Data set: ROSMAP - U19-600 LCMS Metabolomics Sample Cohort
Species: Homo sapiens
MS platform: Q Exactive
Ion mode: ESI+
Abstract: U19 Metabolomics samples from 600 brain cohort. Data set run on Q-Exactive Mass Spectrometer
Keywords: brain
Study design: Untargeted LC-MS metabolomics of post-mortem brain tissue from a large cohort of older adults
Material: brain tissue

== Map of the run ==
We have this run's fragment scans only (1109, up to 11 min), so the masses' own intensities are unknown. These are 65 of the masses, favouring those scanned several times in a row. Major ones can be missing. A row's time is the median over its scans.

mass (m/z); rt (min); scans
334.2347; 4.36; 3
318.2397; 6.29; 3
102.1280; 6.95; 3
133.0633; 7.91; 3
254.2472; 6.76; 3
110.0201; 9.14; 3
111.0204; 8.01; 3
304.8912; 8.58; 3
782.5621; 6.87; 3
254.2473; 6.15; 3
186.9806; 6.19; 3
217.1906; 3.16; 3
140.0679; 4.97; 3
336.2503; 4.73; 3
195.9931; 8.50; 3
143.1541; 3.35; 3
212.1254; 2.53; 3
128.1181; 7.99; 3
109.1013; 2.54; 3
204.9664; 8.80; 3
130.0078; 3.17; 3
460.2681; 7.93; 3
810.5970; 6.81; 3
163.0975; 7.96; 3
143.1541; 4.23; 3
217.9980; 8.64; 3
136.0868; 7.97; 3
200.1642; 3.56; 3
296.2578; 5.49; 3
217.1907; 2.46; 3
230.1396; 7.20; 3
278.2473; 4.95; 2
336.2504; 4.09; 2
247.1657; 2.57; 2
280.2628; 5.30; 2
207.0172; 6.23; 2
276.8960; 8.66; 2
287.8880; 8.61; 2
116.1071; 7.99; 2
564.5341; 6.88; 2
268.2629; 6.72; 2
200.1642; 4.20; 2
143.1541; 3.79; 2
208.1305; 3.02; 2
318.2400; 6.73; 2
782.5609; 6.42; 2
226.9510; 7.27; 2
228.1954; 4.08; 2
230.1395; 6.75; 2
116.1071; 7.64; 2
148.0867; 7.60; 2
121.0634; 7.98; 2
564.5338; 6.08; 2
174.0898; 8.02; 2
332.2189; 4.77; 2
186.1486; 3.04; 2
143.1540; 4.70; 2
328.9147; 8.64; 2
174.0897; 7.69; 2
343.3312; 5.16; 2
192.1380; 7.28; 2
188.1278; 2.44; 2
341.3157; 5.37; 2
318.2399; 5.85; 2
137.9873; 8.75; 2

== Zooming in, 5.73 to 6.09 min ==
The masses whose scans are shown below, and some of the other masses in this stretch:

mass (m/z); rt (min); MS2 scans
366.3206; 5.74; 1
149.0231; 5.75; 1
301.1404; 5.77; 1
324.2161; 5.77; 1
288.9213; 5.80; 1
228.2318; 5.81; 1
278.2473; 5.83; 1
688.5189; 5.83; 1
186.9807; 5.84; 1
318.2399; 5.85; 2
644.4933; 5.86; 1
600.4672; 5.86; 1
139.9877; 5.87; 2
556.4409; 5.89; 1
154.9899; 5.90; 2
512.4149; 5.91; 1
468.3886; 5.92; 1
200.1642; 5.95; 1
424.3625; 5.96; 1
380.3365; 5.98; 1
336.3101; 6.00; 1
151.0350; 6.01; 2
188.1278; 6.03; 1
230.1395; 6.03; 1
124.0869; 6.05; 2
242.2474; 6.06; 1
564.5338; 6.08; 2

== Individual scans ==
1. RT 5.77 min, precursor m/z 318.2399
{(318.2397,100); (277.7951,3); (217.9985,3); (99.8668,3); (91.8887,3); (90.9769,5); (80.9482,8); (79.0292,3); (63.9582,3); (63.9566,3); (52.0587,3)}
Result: The ion is C18H33NNaO2+. This ion alone may not settle the call.

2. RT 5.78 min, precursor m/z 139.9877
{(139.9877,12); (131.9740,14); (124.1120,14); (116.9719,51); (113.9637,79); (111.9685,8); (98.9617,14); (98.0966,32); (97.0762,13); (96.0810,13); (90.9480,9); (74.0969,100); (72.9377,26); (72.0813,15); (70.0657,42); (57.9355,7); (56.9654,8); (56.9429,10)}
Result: Likely inorganic or metal-containing ion. This scan alone may not settle the call.

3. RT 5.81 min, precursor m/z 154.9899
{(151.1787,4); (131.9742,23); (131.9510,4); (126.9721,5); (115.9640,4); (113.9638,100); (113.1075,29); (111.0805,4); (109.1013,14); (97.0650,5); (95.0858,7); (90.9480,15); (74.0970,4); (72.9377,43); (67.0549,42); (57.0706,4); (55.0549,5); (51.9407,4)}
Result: Reads as iron adduct ion (FeC4H7N2O+).

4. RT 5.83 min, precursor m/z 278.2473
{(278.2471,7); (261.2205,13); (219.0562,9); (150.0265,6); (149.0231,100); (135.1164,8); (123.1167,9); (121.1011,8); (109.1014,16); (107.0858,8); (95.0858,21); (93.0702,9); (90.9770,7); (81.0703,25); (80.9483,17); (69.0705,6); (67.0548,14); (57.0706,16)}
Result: Ion formula probably C18H32NO+. Much of the strong signal is not assigned to this ion.

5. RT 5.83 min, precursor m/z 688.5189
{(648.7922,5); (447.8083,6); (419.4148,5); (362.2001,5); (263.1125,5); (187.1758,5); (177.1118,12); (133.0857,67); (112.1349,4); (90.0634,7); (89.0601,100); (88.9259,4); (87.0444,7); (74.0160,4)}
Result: Ion C34H74NO12+, likely [M+NH4]+ of C34H70O12; structure open. Likely class: Organooxygen compounds.
Peaks:
- 87.0444 C4H7O2+
- 89.0601 C4H9O2+
- 133.0857 C6H13O3+
- 177.1118 C8H17O4+
- 263.1125 C11H19O7+
Ranked candidates for C34H70O12 [M+NH4]+:
- 36% CCCCCCCCCCCCOCCOCCOCCOCCOCCOCCOCCOCCOCCOCCOCCO
- 4% CCCCCCCCCCC(C)OCCOCCOCCOCCOCCOCCOCCOCCOCCOCCOCCO (in silico)
- 60% other

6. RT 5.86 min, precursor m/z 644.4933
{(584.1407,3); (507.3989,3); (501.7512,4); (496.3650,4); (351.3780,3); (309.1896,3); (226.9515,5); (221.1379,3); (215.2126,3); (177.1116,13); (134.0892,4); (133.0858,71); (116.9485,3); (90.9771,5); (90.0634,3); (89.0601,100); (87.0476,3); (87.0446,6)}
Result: Tentatively CCCCCCCCCCCCOCCOCCOCCOCCOCCOCCOCCOCCOCCOCCO or a related isomer (C32H66O11, [M+NH4]+). Likely class: Organooxygen compounds. This scan alone may not settle the call.
Peaks:
- 87.0446 C4H7O2+
- 89.0601 C4H9O2+
- 133.0858 C6H13O3+
- 177.1116 C8H17O4+

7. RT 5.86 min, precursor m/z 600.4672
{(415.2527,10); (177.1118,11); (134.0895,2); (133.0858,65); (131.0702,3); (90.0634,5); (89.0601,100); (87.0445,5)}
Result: Likely Polidocanol, CCCCCCCCCCCCOCCOCCOCCOCCOCCOCCOCCOCCOCCO or a close isomer (C30H62O10, [M+NH4]+).
Peaks:
- 87.0445 C4H7O2+
- 89.0601 C4H9O2+
- 133.0858 C6H13O3+
- 177.1118 C8H17O4+

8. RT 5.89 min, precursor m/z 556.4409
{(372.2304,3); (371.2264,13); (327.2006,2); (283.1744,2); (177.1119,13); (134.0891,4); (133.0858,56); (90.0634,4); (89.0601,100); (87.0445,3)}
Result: Likely Octaethylene glycol monododecyl ether, CCCCCCCCCCCCOCCOCCOCCOCCOCCOCCOCCOCCO or a close isomer (C28H58O9, [M+NH4]+).
Peaks:
- 89.0601 C4H9O2+
- 133.0858 C6H13O3+
- 177.1119 C8H17O4+

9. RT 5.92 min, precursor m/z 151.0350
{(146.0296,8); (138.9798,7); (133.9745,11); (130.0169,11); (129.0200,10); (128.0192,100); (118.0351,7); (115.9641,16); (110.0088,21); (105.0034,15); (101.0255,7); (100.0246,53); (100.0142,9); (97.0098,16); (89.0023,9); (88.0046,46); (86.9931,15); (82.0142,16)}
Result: Reads as magnesium adduct ion (MgC5H7N2O2+). This scan alone may not settle the call.

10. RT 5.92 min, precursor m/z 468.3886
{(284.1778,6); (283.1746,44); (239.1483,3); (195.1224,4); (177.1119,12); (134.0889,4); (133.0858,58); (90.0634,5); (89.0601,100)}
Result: Ion C24H54NO7+, likely [M+NH4]+ of C24H50O7; structure open. Likely class: Organooxygen compounds.
Peaks:
- 283.1746 C12H27O7+ (loss of C12H27N)
Ranked candidates for C24H50O7 [M+NH4]+:
- 38% Hexaethylene glycol monododecyl ether, CCCCCCCCCCCCOCCOCCOCCOCCOCCOCCO
- 5% CCCCCCCCCCC(C)OCCOCCOCCOCCOCCOCCO (in silico)
- 57% other

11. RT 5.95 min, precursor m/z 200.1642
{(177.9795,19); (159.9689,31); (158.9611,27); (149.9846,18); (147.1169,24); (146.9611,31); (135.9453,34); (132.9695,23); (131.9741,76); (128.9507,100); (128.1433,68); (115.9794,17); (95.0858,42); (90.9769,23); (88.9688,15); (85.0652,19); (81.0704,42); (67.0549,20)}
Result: Ion formula probably C11H22NO2+. This scan alone may not settle the call. Much of the strong signal is not assigned to this ion.

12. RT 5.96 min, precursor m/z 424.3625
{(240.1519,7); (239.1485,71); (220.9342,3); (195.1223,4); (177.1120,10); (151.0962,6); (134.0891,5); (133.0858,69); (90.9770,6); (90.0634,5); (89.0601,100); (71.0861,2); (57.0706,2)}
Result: Likely Laureth-5, CCCCCCCCCCCCOCCOCCOCCOCCOCCO or a close isomer (C22H46O6, [M+NH4]+). Likely class: Organooxygen compounds.
Peaks:
- 151.0962 C6H15O4+
- 239.1485 C10H23O6+ (loss of C12H27N)
Ranked candidates for C22H46O6 [M+NH4]+:
- 49% Laureth-5, CCCCCCCCCCCCOCCOCCOCCOCCOCCO
- 17% CCCCCCCCCCC(C)OCCOCCOCCOCCOCCO
- 9% CCCCCCCCCC(CC)OCCOCCOCCOCCOCCO
- 4% CCCCCCCC(CCCC)OCCOCCOCCOCCOCCO
- 21% other

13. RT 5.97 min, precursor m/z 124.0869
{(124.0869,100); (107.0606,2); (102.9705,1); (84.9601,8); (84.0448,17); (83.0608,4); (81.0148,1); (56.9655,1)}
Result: Ion formula probably C6H10N3+.

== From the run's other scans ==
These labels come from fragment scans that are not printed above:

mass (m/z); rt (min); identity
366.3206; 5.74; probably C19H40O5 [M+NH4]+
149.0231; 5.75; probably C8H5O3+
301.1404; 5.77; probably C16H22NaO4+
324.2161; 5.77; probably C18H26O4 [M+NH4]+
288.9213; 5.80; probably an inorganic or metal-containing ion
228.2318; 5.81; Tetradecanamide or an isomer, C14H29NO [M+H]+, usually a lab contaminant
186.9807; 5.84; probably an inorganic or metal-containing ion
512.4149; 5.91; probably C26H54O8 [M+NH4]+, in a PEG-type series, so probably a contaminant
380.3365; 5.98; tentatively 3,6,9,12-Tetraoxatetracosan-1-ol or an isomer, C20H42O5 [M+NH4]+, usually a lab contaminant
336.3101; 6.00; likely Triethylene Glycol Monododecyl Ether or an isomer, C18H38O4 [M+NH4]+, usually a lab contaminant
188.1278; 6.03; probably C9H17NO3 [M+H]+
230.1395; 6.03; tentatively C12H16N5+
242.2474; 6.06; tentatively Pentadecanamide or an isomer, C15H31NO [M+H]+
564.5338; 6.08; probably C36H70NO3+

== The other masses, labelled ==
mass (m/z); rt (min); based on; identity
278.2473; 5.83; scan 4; tentatively C18H32NO+ (the spectrum may be mixed)
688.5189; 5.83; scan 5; probably C34H70O12 [M+NH4]+, in a PEG-type series, so probably a contaminant
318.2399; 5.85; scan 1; probably C18H33NNaO2+
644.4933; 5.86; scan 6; tentatively CCCCCCCCCCCCOCCOCCOCCOCCOCCOCCOCCOCCOCCOCCO or an isomer, C32H66O11 [M+NH4]+, usually a lab contaminant
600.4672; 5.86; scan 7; likely Polidocanol or an isomer, C30H62O10 [M+NH4]+, usually a lab contaminant
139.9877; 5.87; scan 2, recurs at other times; probably an inorganic or metal-containing ion (perhaps background, or a peak's tail)
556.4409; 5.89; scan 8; likely Octaethylene glycol monododecyl ether or an isomer, C28H58O9 [M+NH4]+, usually a lab contaminant
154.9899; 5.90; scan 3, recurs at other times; probably an iron adduct ion (perhaps background, or a peak's tail)
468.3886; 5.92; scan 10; probably C24H50O7 [M+NH4]+, in a PEG-type series, so probably a contaminant
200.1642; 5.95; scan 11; tentatively C11H22NO2+ (the spectrum may be mixed)
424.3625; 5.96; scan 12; likely Laureth-5 or an isomer, C22H46O6 [M+NH4]+, usually a lab contaminant
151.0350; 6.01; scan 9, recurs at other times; probably a magnesium adduct ion (perhaps background, or a peak's tail)
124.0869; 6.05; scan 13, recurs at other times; tentatively C6H10N3+ (perhaps background, or a peak's tail)